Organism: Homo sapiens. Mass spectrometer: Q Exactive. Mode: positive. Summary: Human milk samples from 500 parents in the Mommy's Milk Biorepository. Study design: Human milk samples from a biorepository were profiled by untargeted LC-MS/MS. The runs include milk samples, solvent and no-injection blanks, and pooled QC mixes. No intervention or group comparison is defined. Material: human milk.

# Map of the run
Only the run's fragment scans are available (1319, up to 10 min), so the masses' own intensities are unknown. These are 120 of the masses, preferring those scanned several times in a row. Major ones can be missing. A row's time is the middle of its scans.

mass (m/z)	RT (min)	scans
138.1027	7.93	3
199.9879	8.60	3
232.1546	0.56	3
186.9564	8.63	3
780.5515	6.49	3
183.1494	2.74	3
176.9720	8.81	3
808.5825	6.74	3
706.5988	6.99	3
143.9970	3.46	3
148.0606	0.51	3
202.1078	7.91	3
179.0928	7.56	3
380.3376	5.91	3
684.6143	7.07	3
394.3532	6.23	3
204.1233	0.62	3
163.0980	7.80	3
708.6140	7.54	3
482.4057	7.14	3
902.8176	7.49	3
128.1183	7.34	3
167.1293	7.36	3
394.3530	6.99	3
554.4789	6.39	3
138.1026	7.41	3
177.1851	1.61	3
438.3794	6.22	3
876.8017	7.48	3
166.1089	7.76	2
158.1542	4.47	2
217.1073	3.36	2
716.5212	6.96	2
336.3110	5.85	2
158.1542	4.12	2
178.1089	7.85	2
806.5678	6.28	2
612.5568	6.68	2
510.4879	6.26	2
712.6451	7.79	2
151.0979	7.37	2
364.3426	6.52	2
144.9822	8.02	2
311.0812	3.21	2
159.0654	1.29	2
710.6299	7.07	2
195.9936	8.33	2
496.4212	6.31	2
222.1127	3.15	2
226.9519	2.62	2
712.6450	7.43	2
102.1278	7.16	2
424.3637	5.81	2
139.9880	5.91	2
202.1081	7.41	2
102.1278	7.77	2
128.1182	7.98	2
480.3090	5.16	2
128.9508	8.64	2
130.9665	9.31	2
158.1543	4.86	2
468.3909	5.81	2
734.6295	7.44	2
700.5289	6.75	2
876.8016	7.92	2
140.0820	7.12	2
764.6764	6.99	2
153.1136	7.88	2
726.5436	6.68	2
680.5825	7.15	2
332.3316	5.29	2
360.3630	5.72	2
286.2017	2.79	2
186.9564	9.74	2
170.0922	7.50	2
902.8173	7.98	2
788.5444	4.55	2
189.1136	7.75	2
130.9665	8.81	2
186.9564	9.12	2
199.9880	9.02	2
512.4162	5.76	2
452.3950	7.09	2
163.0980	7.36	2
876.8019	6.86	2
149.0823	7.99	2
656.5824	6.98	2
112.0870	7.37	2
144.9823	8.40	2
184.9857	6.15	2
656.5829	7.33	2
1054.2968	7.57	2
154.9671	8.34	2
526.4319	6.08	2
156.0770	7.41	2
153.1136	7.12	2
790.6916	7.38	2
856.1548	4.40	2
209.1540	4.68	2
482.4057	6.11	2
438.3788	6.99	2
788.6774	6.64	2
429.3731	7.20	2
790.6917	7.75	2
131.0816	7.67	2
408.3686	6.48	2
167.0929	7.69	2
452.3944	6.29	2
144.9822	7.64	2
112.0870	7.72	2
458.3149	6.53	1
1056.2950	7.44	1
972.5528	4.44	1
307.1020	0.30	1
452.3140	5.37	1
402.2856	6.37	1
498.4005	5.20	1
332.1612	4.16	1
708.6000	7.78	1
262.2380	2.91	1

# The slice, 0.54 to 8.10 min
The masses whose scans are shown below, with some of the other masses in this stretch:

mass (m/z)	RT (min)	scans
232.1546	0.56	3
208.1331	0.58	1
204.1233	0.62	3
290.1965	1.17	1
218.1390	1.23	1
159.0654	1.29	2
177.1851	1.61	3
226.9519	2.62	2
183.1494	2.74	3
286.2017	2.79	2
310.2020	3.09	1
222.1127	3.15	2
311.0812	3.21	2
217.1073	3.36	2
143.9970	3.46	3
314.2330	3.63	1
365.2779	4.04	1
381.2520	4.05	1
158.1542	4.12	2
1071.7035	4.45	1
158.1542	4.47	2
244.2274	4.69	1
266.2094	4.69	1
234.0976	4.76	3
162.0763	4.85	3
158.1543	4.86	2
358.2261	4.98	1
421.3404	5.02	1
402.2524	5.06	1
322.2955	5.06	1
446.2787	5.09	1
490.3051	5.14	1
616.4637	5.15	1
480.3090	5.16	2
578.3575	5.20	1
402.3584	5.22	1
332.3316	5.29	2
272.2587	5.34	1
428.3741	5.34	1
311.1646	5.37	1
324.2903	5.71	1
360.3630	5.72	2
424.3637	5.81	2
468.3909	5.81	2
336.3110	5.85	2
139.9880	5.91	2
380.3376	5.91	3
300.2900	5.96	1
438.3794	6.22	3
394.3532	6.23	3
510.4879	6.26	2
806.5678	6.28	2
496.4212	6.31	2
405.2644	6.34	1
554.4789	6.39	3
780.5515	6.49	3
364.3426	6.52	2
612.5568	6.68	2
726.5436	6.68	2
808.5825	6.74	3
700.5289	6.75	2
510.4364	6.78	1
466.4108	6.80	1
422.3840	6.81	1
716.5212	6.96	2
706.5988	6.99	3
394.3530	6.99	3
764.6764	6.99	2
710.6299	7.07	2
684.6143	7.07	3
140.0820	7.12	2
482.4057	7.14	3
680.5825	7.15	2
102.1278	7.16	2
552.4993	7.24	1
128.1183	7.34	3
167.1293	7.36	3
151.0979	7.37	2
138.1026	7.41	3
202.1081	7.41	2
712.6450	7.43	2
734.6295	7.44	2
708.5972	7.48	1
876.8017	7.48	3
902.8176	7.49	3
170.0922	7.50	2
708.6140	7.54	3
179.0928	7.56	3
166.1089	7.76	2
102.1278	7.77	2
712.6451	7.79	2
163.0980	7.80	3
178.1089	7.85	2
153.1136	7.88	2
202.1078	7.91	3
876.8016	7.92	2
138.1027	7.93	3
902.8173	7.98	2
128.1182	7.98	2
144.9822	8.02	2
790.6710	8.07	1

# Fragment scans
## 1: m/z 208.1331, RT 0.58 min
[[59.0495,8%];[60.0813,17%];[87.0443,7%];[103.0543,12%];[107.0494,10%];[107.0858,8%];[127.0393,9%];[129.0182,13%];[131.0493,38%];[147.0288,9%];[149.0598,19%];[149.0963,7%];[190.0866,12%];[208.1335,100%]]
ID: Composition C12H18NO2+; not identified further.
Chance of each structure for C12H17NO2 [M+H]+: Phenylalanine betaine, C[N+](C)(C)C(Cc1ccccc1)C(=O)[O-] 0.19; other 0.81
Peak assignments: 59.0495 C3H7O+; 60.0813 C3H10N+; 87.0443 C4H7O2+; 103.0543 C8H7+; 107.0494 C7H7O+; 107.0858 C8H11+; 131.0493 C9H7O+; 149.0598 C9H9O2+; 149.0963 C10H13O+; 208.1335 precursor

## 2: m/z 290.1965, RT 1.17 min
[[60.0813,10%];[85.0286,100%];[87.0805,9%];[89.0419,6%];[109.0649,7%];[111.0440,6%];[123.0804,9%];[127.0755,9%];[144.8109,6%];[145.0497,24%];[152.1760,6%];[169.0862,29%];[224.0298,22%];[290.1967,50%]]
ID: [M+H]+ of CAR 7:0;O, C14H27NO5 (rule-based lipid annotation).
Peak assignments: 60.0813 C3H10N+; 85.0286 C4H5O2+; 87.0805 C5H11O+; 109.0649 C7H9O+; 111.0440 C6H7O2+; 123.0804 C8H11O+; 127.0755 C7H11O2+; 145.0497 C6H9O4+; 290.1967 precursor

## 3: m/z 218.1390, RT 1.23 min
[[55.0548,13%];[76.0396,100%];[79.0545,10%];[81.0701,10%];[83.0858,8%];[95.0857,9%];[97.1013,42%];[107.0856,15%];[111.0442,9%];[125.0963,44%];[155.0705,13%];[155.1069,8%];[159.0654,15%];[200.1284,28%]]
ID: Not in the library, but it fragments like 3-hydroxynonanoyl glycine (CCCCCCC(O)CC(=O)NCC(=O)O) offset by -14.0157 = -CH2. 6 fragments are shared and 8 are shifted. Likely C10H19NO4, observed as [M+H]+. The scaffold is a hypothesis.
Peak assignments: 55.0548 C4H7+; 76.0396 C2H6NO2+; 79.0545 C6H7+; 81.0701 C6H9+; 83.0858 C6H11+; 95.0857 C7H11+; 97.1013 C7H13+; 107.0856 C8H11+; 125.0963 C8H13O+; 200.1284 C10H18NO3+

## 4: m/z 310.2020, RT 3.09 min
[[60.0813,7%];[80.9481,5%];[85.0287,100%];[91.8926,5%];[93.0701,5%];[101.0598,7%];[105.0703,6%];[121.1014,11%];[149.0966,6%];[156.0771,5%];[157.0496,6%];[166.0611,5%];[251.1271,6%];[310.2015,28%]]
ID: acylcarnitine; CAR 10:3; C17H27NO4; [M+H]+. The chain is known only by its carbons and double bonds.
Peak assignments: 60.0813 C3H10N+; 85.0287 C4H5O2+; 93.0701 C7H9+; 101.0598 C5H9O2+; 105.0703 C8H9+; 121.1014 C9H13+; 149.0966 C10H13O+; 157.0496 C7H9O4+; 310.2015 precursor

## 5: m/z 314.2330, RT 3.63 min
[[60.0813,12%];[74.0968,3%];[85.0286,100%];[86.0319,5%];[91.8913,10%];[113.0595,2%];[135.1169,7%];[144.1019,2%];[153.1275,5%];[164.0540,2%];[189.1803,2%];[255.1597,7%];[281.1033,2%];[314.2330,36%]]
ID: [M+H]+ of CAR 10:1, C17H31NO4 (rule-based lipid annotation). Double-bond position and branching are not determined.
Peak assignments: 60.0813 C3H10N+; 85.0286 C4H5O2+; 135.1169 C10H15+; 153.1275 C10H17O+; 255.1597 C14H23O4+; 314.2330 precursor

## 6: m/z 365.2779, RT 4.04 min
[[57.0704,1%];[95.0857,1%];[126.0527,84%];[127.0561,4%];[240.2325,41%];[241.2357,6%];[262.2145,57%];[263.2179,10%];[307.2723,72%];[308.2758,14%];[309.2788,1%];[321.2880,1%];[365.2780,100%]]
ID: [M+Na]+ of C19H38N2O3: Lauramidopropyl betaine, CCCCCCCCCCCC(=O)NCCC[N+](C)(C)CC(=O)[O-], or an isomer much like it.
Peak assignments: 126.0527 C4H9NNaO2+; 240.2325 C15H30NO+; 262.2145 C15H29NNaO+; 307.2723 C17H36N2NaO+; 365.2780 precursor

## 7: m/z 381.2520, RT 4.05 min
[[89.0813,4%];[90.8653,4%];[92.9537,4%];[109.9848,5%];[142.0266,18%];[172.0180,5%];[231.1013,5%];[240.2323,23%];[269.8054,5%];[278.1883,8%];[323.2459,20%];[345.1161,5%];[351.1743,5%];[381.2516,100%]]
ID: Appears at about the same time as scan 6, and the two masses fit one molecule, C19H38N2O3, as [M+Na]+ there and [M+K]+ here. Tentatively Lauramidopropyl betaine, CCCCCCCCCCCC(=O)NCCC[N+](C)(C)CC(=O)[O-] or a related isomer (C19H38N2O3, [M+K]+). Another ion of the same compound would help confirm this.
Peak assignments: 142.0266 C4H9KNO2+; 240.2323 C15H30NO+; 278.1883 C15H29KNO+; 323.2459 C17H36KN2O+; 381.2516 precursor

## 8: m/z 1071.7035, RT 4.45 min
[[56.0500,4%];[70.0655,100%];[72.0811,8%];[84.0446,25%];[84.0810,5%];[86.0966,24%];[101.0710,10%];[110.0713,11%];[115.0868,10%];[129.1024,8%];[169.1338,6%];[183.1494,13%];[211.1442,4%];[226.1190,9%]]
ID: Small ions: 169.1338 C9H17N2O+, 129.1024 C6H13N2O+, 115.0868 C5H11N2O+, 110.0713 C5H8N3+, 101.0710 C4H9N2O+, 86.0966 C5H12N+, 84.0810 C5H10N+, 84.0446 C4H6NO+, 72.0811 C4H10N+, 70.0655 C4H8N+. Often a marker: 86.0966 (leucine or isoleucine immonium), 84.0446 (glutamate or glutamine fragment), 70.0655 (proline immonium); isomers are possible.

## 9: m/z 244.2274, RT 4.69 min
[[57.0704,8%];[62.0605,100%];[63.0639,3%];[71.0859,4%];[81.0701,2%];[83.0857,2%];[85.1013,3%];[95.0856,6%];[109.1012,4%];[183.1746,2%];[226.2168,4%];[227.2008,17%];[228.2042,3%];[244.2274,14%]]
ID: [M+H]+, C14H29NO2, CCCCCCCCCCCC(=O)NCCO, N-lauroylethanolamine [level 2] Shorthand NAE 12:0. Chain, branch and double-bond positions are not determined.
Peak assignments: 57.0704 C4H9+; 62.0605 C2H8NO+; 71.0859 C5H11+; 81.0701 C6H9+; 95.0856 C7H11+; 109.1012 C8H13+; 183.1746 C12H23O+; 226.2168 C14H28NO+; 227.2008 C14H27O2+; 244.2274 precursor

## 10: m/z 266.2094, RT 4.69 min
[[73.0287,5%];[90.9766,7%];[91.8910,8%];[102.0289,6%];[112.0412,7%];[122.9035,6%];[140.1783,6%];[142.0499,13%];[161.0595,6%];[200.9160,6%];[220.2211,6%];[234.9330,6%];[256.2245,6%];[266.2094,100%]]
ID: Comes out with scan 9, and together they fit one molecule, C14H29NO2, as [M+H]+ there and [M+Na]+ here. So this ion is probably C14H29NNaO2+.

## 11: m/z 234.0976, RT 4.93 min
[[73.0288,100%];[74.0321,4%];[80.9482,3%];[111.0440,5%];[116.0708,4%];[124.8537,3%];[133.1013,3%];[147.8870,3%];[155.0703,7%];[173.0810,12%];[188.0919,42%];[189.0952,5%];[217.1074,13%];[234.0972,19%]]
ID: Composition C9H16NO6+; not identified further.
Chance of each structure for C9H15NO6 [M+H]+: 2-[bis(2-formyloxyethyl)amino]ethyl formate, O=COCCN(CCOC=O)CCOC=O 0.17; 2-[(1-carboxy-2-methylpropyl)amino]butanedioic acid, CC(C)C(NC(CC(=O)O)C(=O)O)C(=O)O 0.04; 2-[[(1S)-1-carboxyethyl]amino]hexanedioic acid, CC(NC(CCCC(=O)O)C(=O)O)C(=O)O 0.03; other 0.76
Peak assignments: 73.0288 C3H5O2+; 111.0440 C6H7O2+; 155.0703 C8H11O3+; 173.0810 C8H13O4+; 188.0919 C8H14NO4+; 234.0972 precursor

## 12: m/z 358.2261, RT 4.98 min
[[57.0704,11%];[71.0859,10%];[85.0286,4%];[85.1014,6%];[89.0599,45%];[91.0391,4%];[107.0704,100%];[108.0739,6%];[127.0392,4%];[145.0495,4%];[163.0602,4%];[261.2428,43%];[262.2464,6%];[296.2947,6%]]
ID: Small ions: 107.0704 C4H11O3+, 89.0599 C4H9O2+, 85.1014 C6H13+, 71.0859 C5H11+, 57.0704 C4H9+. Often a marker: 89.0599 (polyethylene glycol unit); isomers are possible.

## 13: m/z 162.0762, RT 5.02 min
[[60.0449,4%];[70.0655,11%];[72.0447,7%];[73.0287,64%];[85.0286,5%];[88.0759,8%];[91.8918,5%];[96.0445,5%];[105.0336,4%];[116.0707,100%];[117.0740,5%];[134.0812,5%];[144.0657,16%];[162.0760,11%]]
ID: Composition C6H12NO4+; not identified further.
Peak assignments: 60.0449 C2H6NO+; 70.0655 C4H8N+; 72.0447 C3H6NO+; 73.0287 C3H5O2+; 85.0286 C4H5O2+; 88.0759 C4H10NO+; 96.0445 C5H6NO+; 116.0707 C5H10NO2+; 134.0812 C5H12NO3+; 144.0657 C6H10NO3+; 162.0760 precursor

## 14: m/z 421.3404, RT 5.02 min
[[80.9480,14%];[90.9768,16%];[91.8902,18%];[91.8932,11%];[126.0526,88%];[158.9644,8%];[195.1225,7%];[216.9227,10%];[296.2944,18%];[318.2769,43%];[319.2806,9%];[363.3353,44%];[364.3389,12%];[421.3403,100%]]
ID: [M+Na]+ of C23H46N2O3; probably pendecamaine, CCCCCCCCCCCCCCCC(=O)NCCC[N+](C)(C)CC(=O)[O-] or a near isomer.
Peak assignments: 126.0526 C4H9NNaO2+; 296.2944 C19H38NO+; 318.2769 C19H37NNaO+; 363.3353 C21H44N2NaO+; 421.3403 precursor

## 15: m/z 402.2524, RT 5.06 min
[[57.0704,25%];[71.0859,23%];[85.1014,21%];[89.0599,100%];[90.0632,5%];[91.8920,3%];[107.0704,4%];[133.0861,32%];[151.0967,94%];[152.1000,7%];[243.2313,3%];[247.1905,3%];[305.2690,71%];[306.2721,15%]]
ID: Best ion formula, uncertain: C17H40NO7S+.
Chance of each structure for C17H36O7S [M+NH4]+: 2-[2-(2-undecoxyethoxy)ethoxy]ethyl hydrogen sulfate, CCCCCCCCCCCOCCOCCOCCOS(=O)(=O)O 0.38; other 0.62
Peak assignments: 57.0704 C4H9+; 71.0859 C5H11+; 85.1014 C6H13+; 89.0599 C4H9O2+; 133.0861 C6H13O3+; 151.0967 C6H15O4+; 305.2690 C17H37O4+

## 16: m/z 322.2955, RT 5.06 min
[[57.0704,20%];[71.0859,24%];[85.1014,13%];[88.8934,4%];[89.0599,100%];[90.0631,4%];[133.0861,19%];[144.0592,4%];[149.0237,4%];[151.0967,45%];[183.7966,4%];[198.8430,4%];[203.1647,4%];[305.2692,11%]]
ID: [M+NH4]+ of C17H36O4; probably 2-[2-(2-undecoxyethoxy)ethoxy]ethanol, CCCCCCCCCCCOCCOCCOCCO or a near isomer. Likely class: Organooxygen compounds.
Peak assignments: 57.0704 C4H9+; 71.0859 C5H11+; 85.1014 C6H13+; 151.0967 C6H15O4+; 305.2692 C17H37O4+

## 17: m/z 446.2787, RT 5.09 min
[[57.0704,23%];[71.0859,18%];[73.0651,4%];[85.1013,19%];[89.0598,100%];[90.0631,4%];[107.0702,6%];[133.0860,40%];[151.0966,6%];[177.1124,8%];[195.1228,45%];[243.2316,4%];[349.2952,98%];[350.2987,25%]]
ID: Tentatively CCCCCCCCCCCOCCOCCOCCOCCOS(=O)(=O)O or a related isomer (C19H40O8S, [M+NH4]+).
Peak assignments: 57.0704 C4H9+; 71.0859 C5H11+; 85.1013 C6H13+; 89.0598 C4H9O2+; 107.0702 C4H11O3+; 133.0860 C6H13O3+; 151.0966 C6H15O4+; 177.1124 C8H17O4+; 195.1228 C8H19O5+; 243.2316 C15H31O2+; 349.2952 C19H41O5+

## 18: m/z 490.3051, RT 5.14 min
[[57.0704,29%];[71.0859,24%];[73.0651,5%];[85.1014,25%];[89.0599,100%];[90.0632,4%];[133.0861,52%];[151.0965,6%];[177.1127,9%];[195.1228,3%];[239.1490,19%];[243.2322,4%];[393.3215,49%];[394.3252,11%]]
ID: Likely formula C21H44O9S ([M+NH4]+, ion C21H48NO9S+). Likely class: Organic sulfuric acids and derivatives.
Chance of each structure for C21H44O9S [M+NH4]+: CCCCCCCCCCCOCCOCCOCCOCCOCCOS(=O)(=O)O (in silico) 0.19; other 0.81
Peak assignments: 57.0704 C4H9+; 71.0859 C5H11+; 73.0651 C4H9O+; 85.1014 C6H13+; 89.0599 C4H9O2+; 133.0861 C6H13O3+; 151.0965 C6H15O4+; 177.1127 C8H17O4+; 239.1490 C10H23O6+; 243.2322 C15H31O2+; 393.3215 C21H45O6+

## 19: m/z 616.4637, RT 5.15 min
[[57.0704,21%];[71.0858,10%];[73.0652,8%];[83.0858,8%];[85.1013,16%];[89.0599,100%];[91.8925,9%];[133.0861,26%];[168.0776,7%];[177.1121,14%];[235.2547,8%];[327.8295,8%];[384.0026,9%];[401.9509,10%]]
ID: Likely formula C30H62O11 ([M+NH4]+, ion C30H66NO11+). Likely class: Organooxygen compounds.
Chance of each structure for C30H62O11 [M+NH4]+: CCCCCCCCCCOCCOCCOCCOCCOCCOCCOCCOCCOCCOCCO 0.48; CC(C)CCCCCCCOCCOCCOCCOCCOCCOCCOCCOCCOCCOCCO (in silico) 0.03; other 0.49
Peak assignments: 57.0704 C4H9+; 71.0858 C5H11+; 73.0652 C4H9O+; 83.0858 C6H11+; 85.1013 C6H13+; 89.0599 C4H9O2+; 133.0861 C6H13O3+; 177.1121 C8H17O4+

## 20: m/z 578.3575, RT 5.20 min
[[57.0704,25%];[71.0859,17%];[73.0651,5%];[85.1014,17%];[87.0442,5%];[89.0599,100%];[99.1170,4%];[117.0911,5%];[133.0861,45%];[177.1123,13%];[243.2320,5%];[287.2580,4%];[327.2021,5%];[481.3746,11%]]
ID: Likely formula C25H52O11S ([M+NH4]+, ion C25H56NO11S+). Likely class: Organic sulfuric acids and derivatives.
Chance of each structure for C25H52O11S [M+NH4]+: CCCCCCCCCCCOCCOCCOCCOCCOCCOCCOCCOS(=O)(=O)O 0.52; other 0.48
Peak assignments: 57.0704 C4H9+; 71.0859 C5H11+; 73.0651 C4H9O+; 85.1014 C6H13+; 87.0442 C4H7O2+; 89.0599 C4H9O2+; 117.0911 C6H13O2+; 133.0861 C6H13O3+; 177.1123 C8H17O4+; 243.2320 C15H31O2+; 287.2580 C17H35O3+; 327.2021 C14H31O8+; 481.3746 C25H53O8+

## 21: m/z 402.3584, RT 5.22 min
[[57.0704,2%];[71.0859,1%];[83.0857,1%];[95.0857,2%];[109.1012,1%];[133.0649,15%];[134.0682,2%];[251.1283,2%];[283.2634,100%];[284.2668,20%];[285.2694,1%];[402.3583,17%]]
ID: Composition C23H48NO4+; not identified further.
Peak assignments: 133.0649 C9H9O+; 283.2634 C18H35O2+; 402.3583 precursor

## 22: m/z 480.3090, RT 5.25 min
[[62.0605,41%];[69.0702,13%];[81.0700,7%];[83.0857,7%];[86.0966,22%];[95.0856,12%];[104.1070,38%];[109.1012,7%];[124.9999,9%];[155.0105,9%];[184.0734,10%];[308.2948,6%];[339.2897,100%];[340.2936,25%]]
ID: Composition C23H47NO7P+; not identified further. Likely class: Glycerophospholipids.
Peak assignments: 62.0605 C2H8NO+; 69.0702 C5H9+; 81.0700 C6H9+; 83.0857 C6H11+; 86.0966 C5H12N+; 95.0856 C7H11+; 104.1070 C5H14NO+; 109.1012 C8H13+; 124.9999 C2H6O4P+; 155.0105 C3H8O5P+; 184.0734 C5H15NO4P+; 308.2948 C20H38NO+; 339.2897 C21H39O3+

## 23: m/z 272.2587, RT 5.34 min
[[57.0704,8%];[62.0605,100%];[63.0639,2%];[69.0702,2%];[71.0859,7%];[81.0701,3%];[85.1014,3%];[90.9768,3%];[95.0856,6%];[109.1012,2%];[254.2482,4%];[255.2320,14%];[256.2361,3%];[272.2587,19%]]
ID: Level 3: NAE 14:0 | C16H33NO2 | [M+H]+.
Peak assignments: 57.0704 C4H9+; 62.0605 C2H8NO+; 71.0859 C5H11+; 95.0856 C7H11+; 254.2482 C16H32NO+; 255.2320 C16H31O2+; 272.2587 precursor

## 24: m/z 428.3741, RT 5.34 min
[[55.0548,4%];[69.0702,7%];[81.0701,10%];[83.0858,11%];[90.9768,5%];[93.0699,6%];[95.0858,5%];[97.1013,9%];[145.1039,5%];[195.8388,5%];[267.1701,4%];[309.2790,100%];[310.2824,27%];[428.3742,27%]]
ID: Composition C25H50NO4+; not identified further.
Chance of each structure for C25H50NO4 [M]+: CCCCCCCCC=CCCCCCCCC(=O)OCC[N+](C)(CCO)CCO 0.21; CCCCCCCCC=CCCCCCCCC(=O)OCC[N+](C)(C)CC(O)CO 0.04; other 0.75
Peak assignments: 55.0548 C4H7+; 69.0702 C5H9+; 81.0701 C6H9+; 83.0858 C6H11+; 93.0699 C7H9+; 95.0858 C7H11+; 97.1013 C7H13+; 309.2790 C20H37O2+; 428.3742 precursor

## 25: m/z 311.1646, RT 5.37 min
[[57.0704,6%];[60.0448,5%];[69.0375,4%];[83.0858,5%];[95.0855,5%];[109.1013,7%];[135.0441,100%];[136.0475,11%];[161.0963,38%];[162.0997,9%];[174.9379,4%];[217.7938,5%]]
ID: Composition C20H23O3+; not identified further.
Peak assignments: 57.0704 C4H9+; 83.0858 C6H11+; 95.0855 C7H11+; 109.1013 C8H13+; 135.0441 C8H7O2+; 161.0963 C11H13O+

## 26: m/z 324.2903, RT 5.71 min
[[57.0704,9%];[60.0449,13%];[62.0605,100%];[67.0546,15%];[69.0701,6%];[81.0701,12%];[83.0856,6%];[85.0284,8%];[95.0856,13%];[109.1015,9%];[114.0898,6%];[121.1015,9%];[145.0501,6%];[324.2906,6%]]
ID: Lipid: NAE 18:2 (C20H37NO2, [M+H]+).
Peak assignments: 57.0704 C4H9+; 60.0449 C2H6NO+; 62.0605 C2H8NO+; 67.0546 C5H7+; 69.0701 C5H9+; 81.0701 C6H9+; 83.0856 C6H11+; 85.0284 C4H5O2+; 95.0856 C7H11+; 109.1015 C8H13+; 121.1015 C9H13+; 324.2906 precursor

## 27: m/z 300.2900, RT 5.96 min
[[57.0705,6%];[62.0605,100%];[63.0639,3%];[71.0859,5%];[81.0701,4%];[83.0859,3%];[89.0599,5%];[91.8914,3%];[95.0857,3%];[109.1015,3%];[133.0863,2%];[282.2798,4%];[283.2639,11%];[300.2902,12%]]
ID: Palmitoylethanolamide, C18H37NO2, [M+H]+, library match (level 2). SMILES CCCCCCCCCCCCCCCC(=O)NCCO The spectrum does not place double bonds or branches.
Peak assignments: 57.0705 C4H9+; 62.0605 C2H8NO+; 71.0859 C5H11+; 81.0701 C6H9+; 83.0859 C6H11+; 95.0857 C7H11+; 109.1015 C8H13+; 282.2798 C18H36NO+; 283.2639 C18H35O2+; 300.2902 precursor

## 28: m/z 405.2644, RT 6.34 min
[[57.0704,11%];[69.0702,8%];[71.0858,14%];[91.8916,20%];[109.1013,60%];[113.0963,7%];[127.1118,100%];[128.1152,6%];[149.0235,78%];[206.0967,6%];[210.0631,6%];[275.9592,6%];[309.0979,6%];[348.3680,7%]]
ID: Likely formula C24H36O5 ([M+H]+, ion C24H37O5+). Likely class: Benzene and substituted derivatives.
Peak assignments: 57.0704 C4H9+; 69.0702 C5H9+; 71.0858 C5H11+; 109.1013 C8H13+; 113.0963 C7H13O+; 127.1118 C8H15O+; 149.0235 C8H5O3+

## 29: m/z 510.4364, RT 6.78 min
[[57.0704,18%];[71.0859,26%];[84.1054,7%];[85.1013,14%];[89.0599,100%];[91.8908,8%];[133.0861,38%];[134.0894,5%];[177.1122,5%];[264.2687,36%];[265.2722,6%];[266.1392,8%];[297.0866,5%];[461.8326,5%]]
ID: Composition C27H60NO7+; not identified further. Likely class: Organooxygen compounds.
Peak assignments: 57.0704 C4H9+; 71.0859 C5H11+; 85.1013 C6H13+; 264.2687 C18H34N+

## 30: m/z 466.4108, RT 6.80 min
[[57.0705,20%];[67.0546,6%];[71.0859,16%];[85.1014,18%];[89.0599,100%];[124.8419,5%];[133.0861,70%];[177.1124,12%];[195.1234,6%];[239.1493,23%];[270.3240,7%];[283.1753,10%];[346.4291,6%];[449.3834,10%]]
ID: Tentatively CCCCCCCCCCCCCCCOCCOCCOCCOCCOCCO or a related isomer (C25H52O6, [M+NH4]+).
Peak assignments: 57.0705 C4H9+; 67.0546 C5H7+; 71.0859 C5H11+; 85.1014 C6H13+; 195.1234 C8H19O5+; 239.1493 C10H23O6+; 449.3834 C25H53O6+

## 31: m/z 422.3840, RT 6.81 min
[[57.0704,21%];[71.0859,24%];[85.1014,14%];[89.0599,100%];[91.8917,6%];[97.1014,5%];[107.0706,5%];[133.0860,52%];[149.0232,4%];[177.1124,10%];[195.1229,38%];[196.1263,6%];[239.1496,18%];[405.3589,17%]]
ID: Tentatively 2-[2-[2-(2-pentadecoxyethoxy)ethoxy]ethoxy]ethanol, CCCCCCCCCCCCCCCOCCOCCOCCOCCO or a related isomer (C23H48O5, [M+NH4]+). Likely class: Organooxygen compounds.
Peak assignments: 57.0704 C4H9+; 71.0859 C5H11+; 85.1014 C6H13+; 97.1014 C7H13+; 107.0706 C4H11O3+; 195.1229 C8H19O5+; 405.3589 C23H49O5+

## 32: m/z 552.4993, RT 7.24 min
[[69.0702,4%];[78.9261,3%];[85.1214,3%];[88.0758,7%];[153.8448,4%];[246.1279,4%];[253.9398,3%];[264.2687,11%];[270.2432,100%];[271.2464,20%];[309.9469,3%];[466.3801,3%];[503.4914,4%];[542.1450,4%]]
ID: Formula candidates: C34H66NO4+, score 0.64. Under C34H66NO4+: peaks explained: 270.2432 C16H32NO2+, 264.2687 C18H34N+, 88.0758 C4H10NO+, 69.0702 C5H9+.

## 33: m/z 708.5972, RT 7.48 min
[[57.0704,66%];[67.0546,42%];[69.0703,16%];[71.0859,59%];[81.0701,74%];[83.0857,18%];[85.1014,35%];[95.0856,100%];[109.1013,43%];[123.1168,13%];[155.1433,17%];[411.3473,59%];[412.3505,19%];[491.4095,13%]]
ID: Formula candidates: C43H82NO4S+, score 0.16. Small ions: 155.1433 C10H19O+, 123.1168 C9H15+, 109.1013 C8H13+, 95.0856 C7H11+, 85.1014 C6H13+, 83.0857 C6H11+, 81.0701 C6H9+, 71.0859 C5H11+, 69.0703 C5H9+, 67.0546 C5H7+, 57.0704 C4H9+.

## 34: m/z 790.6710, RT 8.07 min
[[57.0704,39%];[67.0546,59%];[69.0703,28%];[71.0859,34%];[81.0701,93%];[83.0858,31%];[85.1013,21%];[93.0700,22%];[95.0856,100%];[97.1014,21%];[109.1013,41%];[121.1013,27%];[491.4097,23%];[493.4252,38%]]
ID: Small ions: 121.1013 C9H13+, 109.1013 C8H13+, 97.1014 C7H13+, 95.0856 C7H11+, 93.0700 C7H9+, 85.1013 C6H13+, 83.0858 C6H11+, 81.0701 C6H9+, 71.0859 C5H11+, 69.0703 C5H9+, 67.0546 C5H7+, 57.0704 C4H9+.

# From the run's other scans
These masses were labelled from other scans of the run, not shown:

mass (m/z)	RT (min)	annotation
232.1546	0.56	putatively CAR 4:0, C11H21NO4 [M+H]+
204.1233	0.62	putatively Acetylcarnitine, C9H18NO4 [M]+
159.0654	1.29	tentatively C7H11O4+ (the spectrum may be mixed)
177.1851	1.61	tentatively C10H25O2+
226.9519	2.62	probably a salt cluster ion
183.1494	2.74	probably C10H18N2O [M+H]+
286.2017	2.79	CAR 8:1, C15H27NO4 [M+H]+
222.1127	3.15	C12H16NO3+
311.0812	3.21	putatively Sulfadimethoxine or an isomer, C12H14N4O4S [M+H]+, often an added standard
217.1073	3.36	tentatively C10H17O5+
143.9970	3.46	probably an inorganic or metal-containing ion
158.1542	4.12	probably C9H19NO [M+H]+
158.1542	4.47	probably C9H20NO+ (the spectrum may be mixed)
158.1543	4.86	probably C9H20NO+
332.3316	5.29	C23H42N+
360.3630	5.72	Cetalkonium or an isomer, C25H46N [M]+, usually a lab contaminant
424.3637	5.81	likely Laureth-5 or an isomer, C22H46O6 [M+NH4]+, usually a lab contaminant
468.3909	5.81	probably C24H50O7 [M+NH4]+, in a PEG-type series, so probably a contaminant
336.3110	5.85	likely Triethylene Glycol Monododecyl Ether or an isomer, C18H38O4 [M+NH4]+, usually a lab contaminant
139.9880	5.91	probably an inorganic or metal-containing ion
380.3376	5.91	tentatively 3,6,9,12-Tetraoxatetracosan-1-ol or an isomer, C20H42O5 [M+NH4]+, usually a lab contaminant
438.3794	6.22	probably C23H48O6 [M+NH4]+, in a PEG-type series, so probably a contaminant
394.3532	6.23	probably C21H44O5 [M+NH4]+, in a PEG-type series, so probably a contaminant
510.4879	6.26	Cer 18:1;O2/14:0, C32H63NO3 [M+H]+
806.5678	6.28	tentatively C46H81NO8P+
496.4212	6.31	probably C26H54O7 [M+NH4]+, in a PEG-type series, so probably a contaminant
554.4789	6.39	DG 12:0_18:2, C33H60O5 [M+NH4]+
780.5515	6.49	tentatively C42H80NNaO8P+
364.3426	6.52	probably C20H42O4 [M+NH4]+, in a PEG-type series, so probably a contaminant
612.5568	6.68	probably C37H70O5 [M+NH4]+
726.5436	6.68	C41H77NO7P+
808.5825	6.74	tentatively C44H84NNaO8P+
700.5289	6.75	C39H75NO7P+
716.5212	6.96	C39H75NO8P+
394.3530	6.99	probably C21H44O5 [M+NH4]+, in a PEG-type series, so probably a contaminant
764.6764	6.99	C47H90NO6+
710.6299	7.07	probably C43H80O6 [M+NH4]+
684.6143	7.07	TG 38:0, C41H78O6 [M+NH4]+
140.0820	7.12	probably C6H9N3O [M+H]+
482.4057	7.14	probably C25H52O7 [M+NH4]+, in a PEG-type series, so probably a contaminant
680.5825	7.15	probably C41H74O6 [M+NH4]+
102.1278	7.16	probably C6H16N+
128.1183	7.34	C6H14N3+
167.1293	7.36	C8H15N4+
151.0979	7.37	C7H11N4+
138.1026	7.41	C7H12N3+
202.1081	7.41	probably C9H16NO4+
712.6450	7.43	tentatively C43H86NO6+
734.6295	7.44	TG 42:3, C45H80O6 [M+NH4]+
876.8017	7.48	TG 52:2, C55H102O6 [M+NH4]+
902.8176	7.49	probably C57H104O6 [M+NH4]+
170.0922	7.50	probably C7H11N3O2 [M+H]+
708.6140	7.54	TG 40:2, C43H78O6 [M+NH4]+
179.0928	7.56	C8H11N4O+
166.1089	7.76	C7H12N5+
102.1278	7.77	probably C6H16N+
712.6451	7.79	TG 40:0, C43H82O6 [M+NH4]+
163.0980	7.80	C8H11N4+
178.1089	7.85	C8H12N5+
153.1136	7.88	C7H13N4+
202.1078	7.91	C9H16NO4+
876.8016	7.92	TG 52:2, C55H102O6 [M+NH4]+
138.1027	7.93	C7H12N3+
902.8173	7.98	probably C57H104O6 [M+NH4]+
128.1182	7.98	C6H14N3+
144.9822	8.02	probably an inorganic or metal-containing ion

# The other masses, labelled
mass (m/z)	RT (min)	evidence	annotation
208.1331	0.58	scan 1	C12H18NO2+
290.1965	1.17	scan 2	CAR 7:0;O, C14H27NO5 [M+H]+
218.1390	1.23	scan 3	probably C10H19NO4 [M+H]+
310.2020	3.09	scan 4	CAR 10:3, C17H27NO4 [M+H]+
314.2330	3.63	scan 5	CAR 10:1, C17H31NO4 [M+H]+
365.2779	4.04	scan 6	Lauramidopropyl betaine or an isomer, C19H38N2O3 [M+Na]+, usually a lab contaminant
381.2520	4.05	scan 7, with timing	probably [M+K]+ of the molecule that gives 365.2779 (Lauramidopropyl betaine or an isomer), usually a lab contaminant
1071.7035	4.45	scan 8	unknown
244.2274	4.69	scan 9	putatively N-lauroylethanolamine or an isomer, C14H29NO2 [M+H]+
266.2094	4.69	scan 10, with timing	probably [M+Na]+ of the molecule that gives 244.2274 (putatively N-lauroylethanolamine or an isomer)
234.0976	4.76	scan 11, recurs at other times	C9H16NO6+ (perhaps background, or a peak's tail)
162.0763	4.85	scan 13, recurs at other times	C6H12NO4+ (perhaps background, or a peak's tail)
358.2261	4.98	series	probably a PEG-type polymer or detergent, in a series 44.026 Da apart in neutral mass
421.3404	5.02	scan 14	likely pendecamaine or an isomer, C23H46N2O3 [M+Na]+, usually a lab contaminant
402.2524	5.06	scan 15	tentatively C17H40NO7S+, in a PEG-type series, so probably a contaminant
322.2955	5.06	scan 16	likely 2-[2-(2-undecoxyethoxy)ethoxy]ethanol or an isomer, C17H36O4 [M+NH4]+, usually a lab contaminant
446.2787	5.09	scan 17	tentatively CCCCCCCCCCCOCCOCCOCCOCCOS(=O)(=O)O or an isomer, C19H40O8S [M+NH4]+, usually a lab contaminant
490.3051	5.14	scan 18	probably C21H44O9S [M+NH4]+, in a PEG-type series, so probably a contaminant
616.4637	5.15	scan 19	probably C30H62O11 [M+NH4]+
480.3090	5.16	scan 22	C23H47NO7P+
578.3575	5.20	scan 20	probably C25H52O11S [M+NH4]+, in a PEG-type series, so probably a contaminant
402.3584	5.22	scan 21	C23H48NO4+
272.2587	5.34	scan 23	NAE 14:0, C16H33NO2 [M+H]+
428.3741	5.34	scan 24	C25H50NO4+
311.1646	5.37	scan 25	C20H23O3+
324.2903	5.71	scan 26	NAE 18:2, C20H37NO2 [M+H]+
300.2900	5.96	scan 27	putatively Palmitoylethanolamide or an isomer, C18H37NO2 [M+H]+
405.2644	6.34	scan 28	probably C24H36O5 [M+H]+
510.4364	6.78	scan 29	C27H60NO7+
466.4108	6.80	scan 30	tentatively CCCCCCCCCCCCCCCOCCOCCOCCOCCOCCO or an isomer, C25H52O6 [M+NH4]+, usually a lab contaminant
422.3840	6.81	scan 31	tentatively 2-[2-[2-(2-pentadecoxyethoxy)ethoxy]ethoxy]ethanol or an isomer, C23H48O5 [M+NH4]+, usually a lab contaminant
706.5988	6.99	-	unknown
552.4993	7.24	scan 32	unknown
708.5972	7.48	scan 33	unknown
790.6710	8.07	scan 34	unknown

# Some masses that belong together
- At 4.04 min, 2 masses probably come from one molecule, Lauramidopropyl betaine or an isomer (C19H38N2O3), usually a lab contaminant: 365.2779 [M+Na]+ and 381.2520 [M+K]+.
- At 4.69 min, 2 masses probably come from one molecule, putatively N-lauroylethanolamine or an isomer (C14H29NO2): 244.2274 [M+H]+ and 266.2094 [M+Na]+.